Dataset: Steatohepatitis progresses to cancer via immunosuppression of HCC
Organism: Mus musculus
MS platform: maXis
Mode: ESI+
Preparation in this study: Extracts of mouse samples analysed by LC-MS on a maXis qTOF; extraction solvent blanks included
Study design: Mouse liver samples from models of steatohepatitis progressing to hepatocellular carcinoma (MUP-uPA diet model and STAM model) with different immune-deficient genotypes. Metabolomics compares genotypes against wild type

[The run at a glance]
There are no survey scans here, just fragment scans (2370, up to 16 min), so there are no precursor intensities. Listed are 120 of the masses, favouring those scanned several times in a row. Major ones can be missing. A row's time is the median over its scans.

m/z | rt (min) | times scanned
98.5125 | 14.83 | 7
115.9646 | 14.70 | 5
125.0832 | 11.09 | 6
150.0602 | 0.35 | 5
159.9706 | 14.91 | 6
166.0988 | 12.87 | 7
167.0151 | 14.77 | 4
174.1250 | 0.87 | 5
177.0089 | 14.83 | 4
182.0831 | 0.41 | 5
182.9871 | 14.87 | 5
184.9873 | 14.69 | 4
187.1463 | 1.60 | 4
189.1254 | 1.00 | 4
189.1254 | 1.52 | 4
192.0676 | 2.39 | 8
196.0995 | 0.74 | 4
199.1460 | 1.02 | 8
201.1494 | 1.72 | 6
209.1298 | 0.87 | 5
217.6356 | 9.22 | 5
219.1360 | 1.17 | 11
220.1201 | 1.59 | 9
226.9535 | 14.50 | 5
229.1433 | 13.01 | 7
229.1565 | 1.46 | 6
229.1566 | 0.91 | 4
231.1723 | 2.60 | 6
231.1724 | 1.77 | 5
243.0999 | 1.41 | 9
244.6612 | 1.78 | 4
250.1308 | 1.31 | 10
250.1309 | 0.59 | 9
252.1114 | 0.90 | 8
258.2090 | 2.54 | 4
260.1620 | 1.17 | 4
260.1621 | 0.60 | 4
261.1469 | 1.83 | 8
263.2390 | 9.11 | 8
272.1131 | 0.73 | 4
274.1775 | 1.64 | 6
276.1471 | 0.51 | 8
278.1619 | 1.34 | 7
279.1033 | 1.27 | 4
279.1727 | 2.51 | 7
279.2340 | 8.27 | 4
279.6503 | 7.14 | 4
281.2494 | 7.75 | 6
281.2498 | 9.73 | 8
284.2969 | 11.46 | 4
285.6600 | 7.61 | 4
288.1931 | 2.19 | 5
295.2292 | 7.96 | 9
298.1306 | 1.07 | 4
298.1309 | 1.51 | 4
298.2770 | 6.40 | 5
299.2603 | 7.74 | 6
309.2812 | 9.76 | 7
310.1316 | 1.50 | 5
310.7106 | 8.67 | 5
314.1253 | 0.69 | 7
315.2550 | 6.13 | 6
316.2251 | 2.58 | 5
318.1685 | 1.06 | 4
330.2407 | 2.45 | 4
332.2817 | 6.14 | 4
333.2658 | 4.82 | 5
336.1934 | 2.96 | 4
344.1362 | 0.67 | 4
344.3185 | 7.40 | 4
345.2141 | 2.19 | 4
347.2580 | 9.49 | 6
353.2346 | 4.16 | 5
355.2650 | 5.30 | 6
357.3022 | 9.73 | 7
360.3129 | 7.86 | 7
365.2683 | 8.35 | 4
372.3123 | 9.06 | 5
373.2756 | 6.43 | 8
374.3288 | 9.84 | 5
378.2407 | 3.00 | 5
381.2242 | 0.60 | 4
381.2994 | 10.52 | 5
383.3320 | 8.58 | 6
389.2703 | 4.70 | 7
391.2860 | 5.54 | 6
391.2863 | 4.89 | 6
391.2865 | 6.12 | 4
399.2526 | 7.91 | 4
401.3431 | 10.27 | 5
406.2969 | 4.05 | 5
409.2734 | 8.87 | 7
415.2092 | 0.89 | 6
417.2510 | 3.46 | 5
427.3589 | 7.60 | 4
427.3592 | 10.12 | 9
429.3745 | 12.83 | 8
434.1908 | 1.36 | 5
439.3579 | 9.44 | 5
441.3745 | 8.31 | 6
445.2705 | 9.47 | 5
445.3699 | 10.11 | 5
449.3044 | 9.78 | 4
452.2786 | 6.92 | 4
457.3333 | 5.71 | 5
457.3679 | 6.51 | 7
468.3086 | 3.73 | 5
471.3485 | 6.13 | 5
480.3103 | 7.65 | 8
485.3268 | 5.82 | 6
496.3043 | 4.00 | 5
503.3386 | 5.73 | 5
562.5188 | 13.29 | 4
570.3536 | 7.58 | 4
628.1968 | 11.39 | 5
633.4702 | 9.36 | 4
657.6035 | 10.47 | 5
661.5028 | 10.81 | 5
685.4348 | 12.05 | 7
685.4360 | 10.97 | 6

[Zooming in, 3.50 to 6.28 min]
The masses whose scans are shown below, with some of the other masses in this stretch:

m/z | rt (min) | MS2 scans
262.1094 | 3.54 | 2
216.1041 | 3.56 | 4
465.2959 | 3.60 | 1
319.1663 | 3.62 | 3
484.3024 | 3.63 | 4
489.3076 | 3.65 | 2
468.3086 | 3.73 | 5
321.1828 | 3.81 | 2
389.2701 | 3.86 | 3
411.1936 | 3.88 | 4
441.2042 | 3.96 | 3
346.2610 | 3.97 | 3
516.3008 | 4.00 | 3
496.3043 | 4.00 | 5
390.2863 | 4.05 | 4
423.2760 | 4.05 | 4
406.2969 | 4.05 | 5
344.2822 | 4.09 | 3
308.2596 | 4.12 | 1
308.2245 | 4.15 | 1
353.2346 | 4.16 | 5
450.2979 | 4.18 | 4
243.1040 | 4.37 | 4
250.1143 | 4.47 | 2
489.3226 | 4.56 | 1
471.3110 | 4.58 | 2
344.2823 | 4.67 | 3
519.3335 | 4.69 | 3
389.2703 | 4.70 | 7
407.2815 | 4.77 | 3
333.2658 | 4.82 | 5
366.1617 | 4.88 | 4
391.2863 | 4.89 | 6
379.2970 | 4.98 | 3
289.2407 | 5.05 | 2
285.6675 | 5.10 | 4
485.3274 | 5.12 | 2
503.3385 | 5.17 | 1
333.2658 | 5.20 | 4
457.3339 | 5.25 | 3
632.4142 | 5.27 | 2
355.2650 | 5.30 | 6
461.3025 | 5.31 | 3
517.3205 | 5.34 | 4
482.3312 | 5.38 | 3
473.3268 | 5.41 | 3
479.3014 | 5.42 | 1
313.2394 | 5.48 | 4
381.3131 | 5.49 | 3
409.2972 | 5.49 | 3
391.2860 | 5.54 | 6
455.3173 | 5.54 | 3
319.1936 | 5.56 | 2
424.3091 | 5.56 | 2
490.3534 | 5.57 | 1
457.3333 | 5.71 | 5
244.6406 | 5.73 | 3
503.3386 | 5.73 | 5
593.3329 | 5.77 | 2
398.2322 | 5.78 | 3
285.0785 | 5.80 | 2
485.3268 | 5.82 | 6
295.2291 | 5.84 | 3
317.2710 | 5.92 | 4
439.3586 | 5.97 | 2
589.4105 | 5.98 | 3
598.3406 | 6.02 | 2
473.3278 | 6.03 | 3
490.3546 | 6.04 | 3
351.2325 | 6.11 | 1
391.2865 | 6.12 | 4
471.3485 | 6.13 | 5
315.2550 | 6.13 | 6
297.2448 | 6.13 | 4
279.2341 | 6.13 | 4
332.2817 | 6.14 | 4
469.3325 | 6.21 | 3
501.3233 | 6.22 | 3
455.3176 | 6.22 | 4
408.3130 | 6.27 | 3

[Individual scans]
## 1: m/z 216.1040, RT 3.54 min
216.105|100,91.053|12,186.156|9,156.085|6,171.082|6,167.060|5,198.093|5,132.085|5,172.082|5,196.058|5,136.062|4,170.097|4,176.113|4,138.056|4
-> Ion formula probably C13H14NO2+. This scan alone may not settle the call.

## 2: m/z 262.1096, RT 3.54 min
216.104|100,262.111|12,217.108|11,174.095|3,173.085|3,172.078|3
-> C14H16NO4+; most likely C14H15NO4 as [M+H]+. No structure assigned.
Peak assignments: m/z 262.111 precursor; m/z 216.104 C13H14NO2+ (CH2O2 lost)

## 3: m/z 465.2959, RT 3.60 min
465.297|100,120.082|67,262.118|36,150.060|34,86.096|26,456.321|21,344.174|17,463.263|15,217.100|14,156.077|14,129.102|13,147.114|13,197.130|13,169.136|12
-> By mass alone: 120.082 C8H10N+, 86.096 C5H12N+.

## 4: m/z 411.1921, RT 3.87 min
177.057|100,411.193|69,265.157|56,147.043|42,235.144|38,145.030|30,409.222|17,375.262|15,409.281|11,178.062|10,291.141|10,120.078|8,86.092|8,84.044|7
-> C23H27N2O5+; most likely C23H26N2O5 as [M+H]+. No structure assigned. Likely class: Cinnamic acids and derivatives.
Peak assignments: m/z 411.193 precursor; m/z 291.141 C20H19O2+ (C3H8N2O3 lost); m/z 265.157 C14H21N2O3+ (C9H6O2 lost); m/z 235.144 C13H19N2O2+ (C10H8O3 lost); m/z 177.057 C10H9O3+; m/z 147.043 C9H7O2+; m/z 145.030 C9H5O2+; m/z 84.044 C4H6NO+
Possible structures for C23H26N2O5 [M+H]+ (probability): COc1cc(C=CC(=O)NCCCCNC(=O)C=Cc2ccc(O)cc2)ccc1O: 0.53; Coumaroyl feruloylputrescine, COc1cc(C=CC(=O)N(CCCCN)C(=O)C=Cc2ccc(O)cc2)ccc1O: 0.04; something else: 0.43

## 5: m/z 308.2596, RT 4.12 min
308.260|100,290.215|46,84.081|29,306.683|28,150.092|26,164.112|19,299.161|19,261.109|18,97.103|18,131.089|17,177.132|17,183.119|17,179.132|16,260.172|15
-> Ion formula probably C19H34NO2+.

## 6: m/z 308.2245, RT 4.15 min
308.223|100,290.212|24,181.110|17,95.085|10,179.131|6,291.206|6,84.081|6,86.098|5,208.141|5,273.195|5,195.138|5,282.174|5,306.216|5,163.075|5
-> Ion formula probably C18H30NO3+.
Peak assignments: m/z 308.223 precursor; m/z 290.212 C18H28NO2+ (H2O lost); m/z 195.138 C12H19O2+ (C6H11NO lost); m/z 163.075 C10H11O2+ (C8H19NO lost); m/z 95.085 C7H11+; m/z 86.098 C5H12N+; m/z 84.081 C5H10N+

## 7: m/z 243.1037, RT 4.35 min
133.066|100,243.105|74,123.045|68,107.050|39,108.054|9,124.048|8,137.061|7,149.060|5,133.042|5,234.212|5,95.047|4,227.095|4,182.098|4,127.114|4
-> [M+H]+ of C15H14O3. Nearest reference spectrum Equol, Oc1ccc(C2COc3cc(O)ccc3C2)cc1; the fit is partial, so an isomer is as likely.
Peak assignments: m/z 243.105 precursor; m/z 149.060 C9H9O2+ (C6H6O lost); m/z 137.061 C8H9O2+ (C7H6O lost); m/z 133.066 C9H9O+ (C6H6O2 lost); m/z 123.045 C7H7O2+ (C8H8O lost); m/z 107.050 C7H7O+ (C8H8O2 lost)

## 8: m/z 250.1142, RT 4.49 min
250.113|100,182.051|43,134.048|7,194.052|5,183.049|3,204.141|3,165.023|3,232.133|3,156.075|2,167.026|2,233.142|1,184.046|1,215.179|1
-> C11H16N5S+; most likely C11H15N5S as [M+H]+. No structure assigned.
Peak assignments: m/z 250.113 precursor; m/z 194.052 C7H8N5S+ (C4H8 lost); m/z 182.051 C6H8N5S+ (C5H8 lost); m/z 165.023 C6H5N4S+ (C5H11N lost); m/z 134.048 C5H4N5+ (C6H12S lost)
Possible structures for C11H15N5S [M+H]+ (probability): N-(3-methylbut-2-enyl)-2-methylsulfanyl-7H-purin-6-amine, CSc1nc(NCC=C(C)C)c2[nH]cnc2n1: 0.34; something else: 0.66

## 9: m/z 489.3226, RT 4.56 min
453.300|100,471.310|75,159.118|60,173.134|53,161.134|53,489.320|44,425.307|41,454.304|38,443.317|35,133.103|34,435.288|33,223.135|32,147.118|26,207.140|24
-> The ion is C29H45O6+.
Peak assignments: m/z 489.320 precursor; m/z 471.310 C29H43O5+ (H2O lost); m/z 453.300 C29H41O4+ (2 H2O lost); m/z 443.317 C28H43O4+ (CH2O2 lost); m/z 435.288 C29H39O3+ (3 H2O lost); m/z 425.307 C28H41O3+ (CH2O2 + H2O lost); m/z 223.135 C13H19O3+; m/z 207.140 C13H19O2+; m/z 173.134 C13H17+; m/z 161.134 C12H17+; m/z 159.118 C12H15+; m/z 147.118 C11H15+; m/z 133.103 C10H13+
Possible structures for C29H44O6 [M+H]+ (probability): CC1(C)CCC2(C(=O)O)CCC3=C(CCC4C3(C)CCC3C4(C)CC(O)C(O)C3(C)C(=O)O)C2C1: 0.34; something else: 0.66

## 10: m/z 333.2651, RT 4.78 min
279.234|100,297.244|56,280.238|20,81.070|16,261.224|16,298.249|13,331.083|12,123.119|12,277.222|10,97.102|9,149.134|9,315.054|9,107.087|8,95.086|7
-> C18H37O5+; most likely C18H36O5 as [M+H]+. No structure assigned.
Peak assignments: m/z 297.244 C18H33O3+ (2 H2O lost); m/z 279.234 C18H31O2+ (3 H2O lost); m/z 261.224 C18H29O+; m/z 149.134 C11H17+; m/z 123.119 C9H15+; m/z 107.087 C8H11+; m/z 97.102 C7H13+; m/z 95.086 C7H11+; m/z 81.070 C6H9+

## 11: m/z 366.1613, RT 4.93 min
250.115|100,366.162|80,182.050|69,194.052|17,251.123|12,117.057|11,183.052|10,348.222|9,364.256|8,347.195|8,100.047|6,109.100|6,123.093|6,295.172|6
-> C16H24N5O3S+; most likely C16H23N5O3S as [M+H]+. No structure assigned. Likely class: Purine nucleosides. This scan alone may not settle the call.
Peak assignments: m/z 366.162 precursor; m/z 251.123 C13H19N2OS+ (C3H5N3O2 lost); m/z 182.050 C6H8N5S+ (C10H16O3 lost); m/z 123.093 C7H11N2+; m/z 109.100 C8H13+
Possible structures for C16H23N5O3S [M+H]+ (probability): CSc1nc(NCC=C(C)C)c2ncn(C3CC(O)C(CO)O3)c2n1 (in silico): 0.15; something else: 0.85

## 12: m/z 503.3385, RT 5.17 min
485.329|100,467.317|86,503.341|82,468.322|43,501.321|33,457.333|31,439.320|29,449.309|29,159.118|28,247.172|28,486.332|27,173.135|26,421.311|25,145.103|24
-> The ion is C30H47O6+.
Peak assignments: m/z 503.341 precursor; m/z 485.329 C30H45O5+ (H2O lost); m/z 467.317 C30H43O4+ (2 H2O lost); m/z 457.333 C29H45O4+ (CH2O2 lost); m/z 449.309 C30H41O3+ (3 H2O lost); m/z 439.320 C29H43O3+ (CH2O2 + H2O lost); m/z 421.311 C29H41O2+; m/z 247.172 C16H23O2+; m/z 159.118 C12H15+; m/z 145.103 C11H13+

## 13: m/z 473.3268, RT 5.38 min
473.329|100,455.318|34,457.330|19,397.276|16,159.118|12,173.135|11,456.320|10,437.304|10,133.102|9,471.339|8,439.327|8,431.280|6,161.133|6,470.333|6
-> The ion is C29H45O5+.
Peak assignments: m/z 473.329 precursor; m/z 455.318 C29H43O4+ (H2O lost); m/z 437.304 C29H41O3+ (2 H2O lost); m/z 431.280 C26H39O5+ (C3H6 lost); m/z 397.276 C26H37O3+ (C3H8O2 lost); m/z 161.133 C12H17+; m/z 159.118 C12H15+; m/z 133.102 C10H13+

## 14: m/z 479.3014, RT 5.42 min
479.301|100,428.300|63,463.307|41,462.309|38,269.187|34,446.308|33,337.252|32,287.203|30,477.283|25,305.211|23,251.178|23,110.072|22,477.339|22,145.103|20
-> Ion formula probably C27H43O7+. Another ion of the same compound would help confirm this.

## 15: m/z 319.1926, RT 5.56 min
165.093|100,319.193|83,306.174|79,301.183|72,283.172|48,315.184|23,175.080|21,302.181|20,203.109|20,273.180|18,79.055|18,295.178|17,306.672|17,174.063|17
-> Ion formula probably C19H27O4+.

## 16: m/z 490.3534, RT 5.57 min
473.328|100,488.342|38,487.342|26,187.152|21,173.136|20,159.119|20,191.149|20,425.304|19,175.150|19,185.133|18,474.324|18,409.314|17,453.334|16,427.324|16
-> The ion is C29H48NO5+. Another ion of the same compound would help confirm this.
Peak assignments: m/z 474.324 C28H44NO5+ (CH4 lost); m/z 473.328 C29H45O5+ (NH3 lost); m/z 427.324 C28H43O3+ (CH5NO2 lost); m/z 425.304 C28H41O3+; m/z 409.314 C28H41O2+; m/z 185.133 C14H17+; m/z 175.150 C13H19+; m/z 159.119 C12H15+

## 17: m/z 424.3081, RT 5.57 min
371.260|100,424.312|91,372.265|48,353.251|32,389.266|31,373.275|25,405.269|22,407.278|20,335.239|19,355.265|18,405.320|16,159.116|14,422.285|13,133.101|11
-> The ion is C24H42NO5+.
Peak assignments: m/z 424.312 precursor; m/z 407.278 C24H39O5+ (NH3 lost); m/z 371.260 C24H35O3+ (2 H2O + NH3 lost); m/z 353.251 C24H33O2+; m/z 335.239 C24H31O+; m/z 159.116 C12H15+; m/z 133.101 C10H13+
Possible structures for C24H38O5 [M+NH4]+ (probability): 3-alpha-7-beta-12-keto, CC(CCC(=O)O)C1CCC2C3C(O)CC4CC(O)CCC4(C)C3CC(=O)C12C: 0.18; 7-Ketodeoxycholic acid, CC(CCC(=O)O)C1CCC2C3C(=O)CC4CC(O)CCC4(C)C3CC(O)C12C: 0.08; 3-Dehydrocholic acid, CC(CCC(=O)O)C1CCC2C3C(O)CC4CC(=O)CCC4(C)C3CC(O)C12C: 0.05; something else: 0.69

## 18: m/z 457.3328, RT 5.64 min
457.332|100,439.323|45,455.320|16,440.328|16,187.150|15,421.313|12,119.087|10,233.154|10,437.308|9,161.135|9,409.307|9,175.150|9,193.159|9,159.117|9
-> The ion is C29H45O4+.
Peak assignments: m/z 457.332 precursor; m/z 439.323 C29H43O3+ (H2O lost); m/z 421.313 C29H41O2+ (2 H2O lost); m/z 233.154 C15H21O2+; m/z 193.159 C13H21O+; m/z 187.150 C14H19+; m/z 175.150 C13H19+; m/z 159.117 C12H15+; m/z 119.087 C9H11+

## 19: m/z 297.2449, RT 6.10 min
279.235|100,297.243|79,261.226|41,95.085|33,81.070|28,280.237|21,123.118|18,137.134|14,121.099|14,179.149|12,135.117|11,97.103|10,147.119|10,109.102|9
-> The ion is C18H33O3+. May be an in-source fragment.
Peak assignments: m/z 297.243 precursor; m/z 279.235 C18H31O2+ (H2O lost); m/z 137.134 C10H17+ (C8H16O3 lost); m/z 135.117 C10H15+ (C8H18O3 lost); m/z 123.118 C9H15+ (C9H18O3 lost); m/z 109.102 C8H13+ (C10H20O3 lost); m/z 97.103 C7H13+; m/z 95.085 C7H11+; m/z 81.070 C6H9+

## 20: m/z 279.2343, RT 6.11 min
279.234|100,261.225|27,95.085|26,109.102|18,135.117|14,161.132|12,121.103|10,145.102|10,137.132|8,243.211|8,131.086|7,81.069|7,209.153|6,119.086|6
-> The ion is C18H31O2+. May be an in-source fragment.
Peak assignments: m/z 279.234 precursor; m/z 261.225 C18H29O+ (H2O lost); m/z 243.211 C18H27+ (2 H2O lost); m/z 209.153 C13H21O2+ (C5H10 lost); m/z 161.132 C12H17+ (C6H14O2 lost); m/z 145.102 C11H13+; m/z 137.132 C10H17+ (C8H14O2 lost); m/z 135.117 C10H15+ (C8H16O2 lost); m/z 131.086 C10H11+; m/z 119.086 C9H11+ (C9H20O2 lost); m/z 109.102 C8H13+ (C10H18O2 lost); m/z 95.085 C7H11+ (C11H20O2 lost); m/z 81.069 C6H9+ (C12H22O2 lost)

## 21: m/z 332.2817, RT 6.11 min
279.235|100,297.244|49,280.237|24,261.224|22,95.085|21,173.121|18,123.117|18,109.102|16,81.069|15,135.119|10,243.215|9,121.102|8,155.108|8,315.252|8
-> C18H38NO4+; most likely C18H34O4 as [M+NH4]+. No structure assigned.
Peak assignments: m/z 315.252 C18H35O4+ (NH3 lost); m/z 297.244 C18H33O3+ (H2O + NH3 lost); m/z 279.235 C18H31O2+ (2 H2O + NH3 lost); m/z 261.224 C18H29O+; m/z 155.108 C9H15O2+; m/z 135.119 C10H15+; m/z 123.117 C9H15+; m/z 121.102 C9H13+; m/z 109.102 C8H13+; m/z 95.085 C7H11+; m/z 81.069 C6H9+

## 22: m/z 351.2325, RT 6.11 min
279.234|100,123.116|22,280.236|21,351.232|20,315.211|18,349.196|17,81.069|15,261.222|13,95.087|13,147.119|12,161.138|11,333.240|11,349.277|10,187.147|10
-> Precursor loses 2 H2O to 315.211. By mass alone: 95.087 C7H11+.

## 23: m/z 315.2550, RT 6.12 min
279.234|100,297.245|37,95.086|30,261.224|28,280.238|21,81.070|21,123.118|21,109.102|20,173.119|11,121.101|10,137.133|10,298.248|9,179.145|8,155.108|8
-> Appears at about the same time as scan 21, and together they fit one molecule, C18H34O4, as [M+NH4]+ there and [M+H]+ here. The ion is then C18H35O4+.
Peak assignments: m/z 297.245 C18H33O3+ (H2O lost); m/z 279.234 C18H31O2+ (2 H2O lost); m/z 261.224 C18H29O+ (3 H2O lost); m/z 173.119 C9H17O3+ (C9H18O lost); m/z 155.108 C9H15O2+ (C9H20O2 lost); m/z 137.133 C10H17+ (C8H18O4 lost); m/z 123.118 C9H15+ (C9H20O4 lost); m/z 121.101 C9H13+; m/z 109.102 C8H13+; m/z 95.086 C7H11+; m/z 81.070 C6H9+

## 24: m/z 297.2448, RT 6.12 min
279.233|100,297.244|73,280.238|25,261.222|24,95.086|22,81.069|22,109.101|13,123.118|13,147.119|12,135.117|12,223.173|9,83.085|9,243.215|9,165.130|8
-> Elutes with scan 21, and together they fit one molecule, C18H34O4, as [M+NH4]+ there and [M+H-H2O]+ here. That would make the ion C18H33O3+.
Peak assignments: m/z 297.244 precursor; m/z 279.233 C18H31O2+ (H2O lost); m/z 261.222 C18H29O+ (2 H2O lost); m/z 165.130 C11H17O+ (C7H16O2 lost); m/z 135.117 C10H15+ (C8H18O3 lost); m/z 123.118 C9H15+ (C9H18O3 lost); m/z 109.101 C8H13+ (C10H20O3 lost); m/z 95.086 C7H11+; m/z 83.085 C6H11+; m/z 81.069 C6H9+

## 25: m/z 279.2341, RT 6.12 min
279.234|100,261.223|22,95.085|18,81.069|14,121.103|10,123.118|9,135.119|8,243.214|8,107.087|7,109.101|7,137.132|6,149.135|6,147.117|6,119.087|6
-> Comes out with scan 21, and the two masses fit one molecule, C18H34O4, as [M+NH4]+ there and [M+H-2H2O]+ here. The ion is then C18H31O2+.
Peak assignments: m/z 279.234 precursor; m/z 261.223 C18H29O+ (H2O lost); m/z 243.214 C18H27+ (2 H2O lost); m/z 149.135 C11H17+ (C7H14O2 lost); m/z 147.117 C11H15+ (C7H16O2 lost); m/z 137.132 C10H17+ (C8H14O2 lost); m/z 135.119 C10H15+ (C8H16O2 lost); m/z 123.118 C9H15+ (C9H16O2 lost); m/z 121.103 C9H13+ (C9H18O2 lost); m/z 119.087 C9H11+ (C9H20O2 lost); m/z 109.101 C8H13+ (C10H18O2 lost); m/z 107.087 C8H11+ (C10H20O2 lost); m/z 95.085 C7H11+ (C11H20O2 lost); m/z 81.069 C6H9+ (C12H22O2 lost)

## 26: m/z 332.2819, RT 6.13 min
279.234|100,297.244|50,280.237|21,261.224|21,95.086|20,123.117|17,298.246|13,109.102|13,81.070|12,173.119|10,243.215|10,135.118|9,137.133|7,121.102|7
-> C18H38NO4+; most likely C18H34O4 as [M+NH4]+. No structure assigned.
Peak assignments: m/z 297.244 C18H33O3+ (H2O + NH3 lost); m/z 279.234 C18H31O2+ (2 H2O + NH3 lost); m/z 261.224 C18H29O+; m/z 173.119 C9H17O3+ (C9H21NO lost); m/z 137.133 C10H17+; m/z 135.118 C10H15+; m/z 123.117 C9H15+; m/z 121.102 C9H13+; m/z 109.102 C8H13+; m/z 95.086 C7H11+; m/z 81.070 C6H9+

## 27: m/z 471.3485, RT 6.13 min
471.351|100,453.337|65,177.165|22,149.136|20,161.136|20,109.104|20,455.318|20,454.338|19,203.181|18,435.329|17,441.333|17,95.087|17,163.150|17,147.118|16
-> The ion is C30H47O4+.
Peak assignments: m/z 471.351 precursor; m/z 455.318 C29H43O4+ (CH4 lost); m/z 453.337 C30H45O3+ (H2O lost); m/z 441.333 C29H45O3+ (CH2O lost); m/z 435.329 C30H43O2+ (2 H2O lost); m/z 203.181 C15H23+; m/z 177.165 C13H21+; m/z 163.150 C12H19+; m/z 147.118 C11H15+; m/z 95.087 C7H11+

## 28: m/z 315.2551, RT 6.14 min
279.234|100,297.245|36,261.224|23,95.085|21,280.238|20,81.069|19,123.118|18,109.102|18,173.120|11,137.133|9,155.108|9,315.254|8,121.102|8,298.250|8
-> Elutes with scan 21, and the two masses fit one molecule, C18H34O4, as [M+NH4]+ there and [M+H]+ here. The ion is then C18H35O4+.
Peak assignments: m/z 315.254 precursor; m/z 297.245 C18H33O3+ (H2O lost); m/z 279.234 C18H31O2+ (2 H2O lost); m/z 261.224 C18H29O+ (3 H2O lost); m/z 137.133 C10H17+ (C8H18O4 lost); m/z 123.118 C9H15+ (C9H20O4 lost); m/z 121.102 C9H13+; m/z 109.102 C8H13+; m/z 95.085 C7H11+; m/z 81.069 C6H9+

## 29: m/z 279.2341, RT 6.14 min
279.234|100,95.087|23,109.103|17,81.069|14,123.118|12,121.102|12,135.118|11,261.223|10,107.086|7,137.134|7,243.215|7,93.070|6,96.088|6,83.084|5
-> Comes out with scan 21, and together they fit one molecule, C18H34O4, as [M+NH4]+ there and [M+H-2H2O]+ here. The ion is then C18H31O2+.
Peak assignments: m/z 279.234 precursor; m/z 261.223 C18H29O+ (H2O lost); m/z 137.134 C10H17+ (C8H14O2 lost); m/z 135.118 C10H15+ (C8H16O2 lost); m/z 123.118 C9H15+ (C9H16O2 lost); m/z 121.102 C9H13+ (C9H18O2 lost); m/z 109.103 C8H13+ (C10H18O2 lost); m/z 107.086 C8H11+ (C10H20O2 lost); m/z 95.087 C7H11+ (C11H20O2 lost); m/z 93.070 C7H9+ (C11H22O2 lost); m/z 81.069 C6H9+ (C12H22O2 lost)

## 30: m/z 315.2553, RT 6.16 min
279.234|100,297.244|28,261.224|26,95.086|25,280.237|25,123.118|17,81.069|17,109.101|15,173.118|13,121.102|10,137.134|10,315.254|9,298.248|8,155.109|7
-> Elutes with scan 21, and the two masses fit one molecule, C18H34O4, as [M+NH4]+ there and [M+H]+ here. The ion is then C18H35O4+.
Peak assignments: m/z 315.254 precursor; m/z 297.244 C18H33O3+ (H2O lost); m/z 279.234 C18H31O2+ (2 H2O lost); m/z 261.224 C18H29O+ (3 H2O lost); m/z 173.118 C9H17O3+ (C9H18O lost); m/z 155.109 C9H15O2+ (C9H20O2 lost); m/z 137.134 C10H17+ (C8H18O4 lost); m/z 123.118 C9H15+ (C9H20O4 lost); m/z 121.102 C9H13+; m/z 109.101 C8H13+; m/z 95.086 C7H11+; m/z 81.069 C6H9+

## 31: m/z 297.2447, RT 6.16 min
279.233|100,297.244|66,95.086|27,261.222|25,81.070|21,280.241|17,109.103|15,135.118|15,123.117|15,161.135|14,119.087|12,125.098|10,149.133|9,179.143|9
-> Comes out with scan 21, and the two masses fit one molecule, C18H34O4, as [M+NH4]+ there and [M+H-H2O]+ here. That would make the ion C18H33O3+.
Peak assignments: m/z 297.244 precursor; m/z 279.233 C18H31O2+ (H2O lost); m/z 261.222 C18H29O+ (2 H2O lost); m/z 179.143 C12H19O+ (C6H14O2 lost); m/z 149.133 C11H17+ (C7H16O3 lost); m/z 135.118 C10H15+ (C8H18O3 lost); m/z 125.098 C8H13O+ (C10H20O2 lost); m/z 123.117 C9H15+ (C9H18O3 lost); m/z 119.087 C9H11+; m/z 95.086 C7H11+; m/z 81.070 C6H9+

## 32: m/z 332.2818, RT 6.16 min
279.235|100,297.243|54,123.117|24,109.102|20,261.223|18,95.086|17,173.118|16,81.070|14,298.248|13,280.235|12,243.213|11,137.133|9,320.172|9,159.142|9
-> C18H38NO4+; most likely C18H34O4 as [M+NH4]+. No structure assigned.
Peak assignments: m/z 297.243 C18H33O3+ (H2O + NH3 lost); m/z 279.235 C18H31O2+ (2 H2O + NH3 lost); m/z 261.223 C18H29O+; m/z 243.213 C18H27+; m/z 173.118 C9H17O3+ (C9H21NO lost); m/z 137.133 C10H17+; m/z 123.117 C9H15+; m/z 109.102 C8H13+; m/z 95.086 C7H11+; m/z 81.070 C6H9+

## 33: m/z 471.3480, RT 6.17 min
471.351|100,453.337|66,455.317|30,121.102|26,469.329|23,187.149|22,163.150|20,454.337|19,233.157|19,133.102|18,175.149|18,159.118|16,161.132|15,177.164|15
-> The ion is C30H47O4+.
Peak assignments: m/z 471.351 precursor; m/z 455.317 C29H43O4+ (CH4 lost); m/z 453.337 C30H45O3+ (H2O lost); m/z 233.157 C15H21O2+; m/z 187.149 C14H19+; m/z 177.164 C13H21+; m/z 175.149 C13H19+; m/z 163.150 C12H19+; m/z 161.132 C12H17+; m/z 159.118 C12H15+; m/z 133.102 C10H13+; m/z 121.102 C9H13+

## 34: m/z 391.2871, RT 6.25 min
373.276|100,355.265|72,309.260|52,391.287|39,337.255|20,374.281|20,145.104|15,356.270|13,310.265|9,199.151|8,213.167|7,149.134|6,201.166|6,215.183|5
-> Level 3: C24H38O4 | [M+H]+ | 12-Ketolithocholic acid or isomer | CC(CCC(=O)O)C1CCC2C3CCC4CC(O)CCC4(C)C3CC(=O)C12C.
Peak assignments: m/z 391.287 precursor; m/z 373.276 C24H37O3+ (H2O lost); m/z 355.265 C24H35O2+ (2 H2O lost); m/z 337.255 C24H33O+ (3 H2O lost); m/z 309.260 C23H33+; m/z 201.166 C15H21+ (C9H18O4 lost); m/z 149.134 C11H17+

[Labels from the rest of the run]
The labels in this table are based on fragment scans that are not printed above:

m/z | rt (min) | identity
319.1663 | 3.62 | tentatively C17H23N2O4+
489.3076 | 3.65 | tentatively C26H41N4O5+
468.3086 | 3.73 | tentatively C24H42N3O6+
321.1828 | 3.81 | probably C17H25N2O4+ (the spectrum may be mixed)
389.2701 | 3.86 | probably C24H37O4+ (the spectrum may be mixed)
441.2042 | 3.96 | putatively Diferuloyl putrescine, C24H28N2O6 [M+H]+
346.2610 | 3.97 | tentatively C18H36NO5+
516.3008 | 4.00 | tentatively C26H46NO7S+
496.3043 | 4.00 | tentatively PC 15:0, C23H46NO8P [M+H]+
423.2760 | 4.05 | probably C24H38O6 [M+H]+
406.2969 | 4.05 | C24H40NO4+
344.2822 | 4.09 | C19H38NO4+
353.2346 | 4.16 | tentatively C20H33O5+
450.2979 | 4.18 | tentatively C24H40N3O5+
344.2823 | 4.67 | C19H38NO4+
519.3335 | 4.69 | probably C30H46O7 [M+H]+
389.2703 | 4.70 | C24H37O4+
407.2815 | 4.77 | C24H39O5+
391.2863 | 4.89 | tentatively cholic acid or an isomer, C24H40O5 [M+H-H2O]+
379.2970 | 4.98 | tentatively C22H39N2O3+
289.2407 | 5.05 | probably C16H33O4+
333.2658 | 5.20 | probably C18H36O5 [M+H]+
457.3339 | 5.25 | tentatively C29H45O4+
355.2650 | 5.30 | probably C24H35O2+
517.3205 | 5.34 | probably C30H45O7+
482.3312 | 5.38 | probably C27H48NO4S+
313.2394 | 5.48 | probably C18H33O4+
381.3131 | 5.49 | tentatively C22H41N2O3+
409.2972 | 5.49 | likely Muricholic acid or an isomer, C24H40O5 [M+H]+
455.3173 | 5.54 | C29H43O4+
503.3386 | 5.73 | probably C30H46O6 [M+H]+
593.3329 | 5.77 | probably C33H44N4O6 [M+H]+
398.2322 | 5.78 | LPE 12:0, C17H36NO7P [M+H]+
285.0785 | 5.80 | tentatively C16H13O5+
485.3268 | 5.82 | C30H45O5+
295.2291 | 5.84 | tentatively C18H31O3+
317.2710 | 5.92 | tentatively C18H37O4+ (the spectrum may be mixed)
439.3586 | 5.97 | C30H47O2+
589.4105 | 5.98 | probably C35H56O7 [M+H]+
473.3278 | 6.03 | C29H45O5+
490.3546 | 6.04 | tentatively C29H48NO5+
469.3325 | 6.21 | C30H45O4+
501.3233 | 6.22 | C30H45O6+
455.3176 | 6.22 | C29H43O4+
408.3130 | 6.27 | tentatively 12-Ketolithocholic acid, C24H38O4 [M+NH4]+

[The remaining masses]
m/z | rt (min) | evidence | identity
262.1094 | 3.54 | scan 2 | probably C14H15NO4 [M+H]+
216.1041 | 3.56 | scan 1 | tentatively C13H14NO2+
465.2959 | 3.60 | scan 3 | no label
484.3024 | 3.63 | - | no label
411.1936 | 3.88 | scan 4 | probably C23H26N2O5 [M+H]+
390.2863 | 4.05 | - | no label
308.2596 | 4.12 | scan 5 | tentatively C19H34NO2+
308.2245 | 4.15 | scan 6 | tentatively C18H30NO3+
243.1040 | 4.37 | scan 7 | tentatively Equol or an isomer, C15H14O3 [M+H]+
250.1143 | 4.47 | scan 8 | probably C11H15N5S [M+H]+
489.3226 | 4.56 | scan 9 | C29H45O6+
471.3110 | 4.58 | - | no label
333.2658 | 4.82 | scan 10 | probably C18H36O5 [M+H]+
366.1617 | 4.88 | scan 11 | probably C16H23N5O3S [M+H]+
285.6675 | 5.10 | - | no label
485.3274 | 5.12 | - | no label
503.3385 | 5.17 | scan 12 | C30H47O6+
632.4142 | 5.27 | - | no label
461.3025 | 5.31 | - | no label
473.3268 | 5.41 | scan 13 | C29H45O5+
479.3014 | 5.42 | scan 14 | tentatively C27H43O7+
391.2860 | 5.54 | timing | probably [M+H-H2O]+ of the molecule that gives 409.2972 (likely Muricholic acid or an isomer)
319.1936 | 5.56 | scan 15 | tentatively C19H27O4+
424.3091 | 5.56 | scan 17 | C24H42NO5+
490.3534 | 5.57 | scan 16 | probably C29H48NO5+
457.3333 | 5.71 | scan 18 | C29H45O4+
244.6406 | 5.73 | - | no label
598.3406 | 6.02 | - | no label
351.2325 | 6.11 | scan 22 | no label
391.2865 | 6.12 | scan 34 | tentatively 12-Ketolithocholic acid or an isomer, C24H38O4 [M+H]+
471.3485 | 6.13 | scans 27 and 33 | C30H47O4+
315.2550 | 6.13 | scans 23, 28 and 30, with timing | probably [M+H]+ of the molecule that gives 332.2817 (C18H34O4)
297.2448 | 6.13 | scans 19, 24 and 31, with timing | probably [M+H-H2O]+ of the molecule that gives 332.2817 (C18H34O4)
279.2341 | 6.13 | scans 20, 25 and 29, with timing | probably [M+H-2H2O]+ of the molecule that gives 332.2817 (C18H34O4)
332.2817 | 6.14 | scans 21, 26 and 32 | probably C18H34O4 [M+NH4]+

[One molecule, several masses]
- At 5.49 min, 2 masses probably come from one molecule, likely Muricholic acid or an isomer (C24H40O5): 409.2972 [M+H]+ and 391.2860 [M+H-H2O]+.
- At 6.14 min, 4 masses probably come from one molecule, C18H34O4: 332.2817 [M+NH4]+, 315.2550 [M+H]+, 297.2448 [M+H-H2O]+ and 279.2341 [M+H-2H2O]+.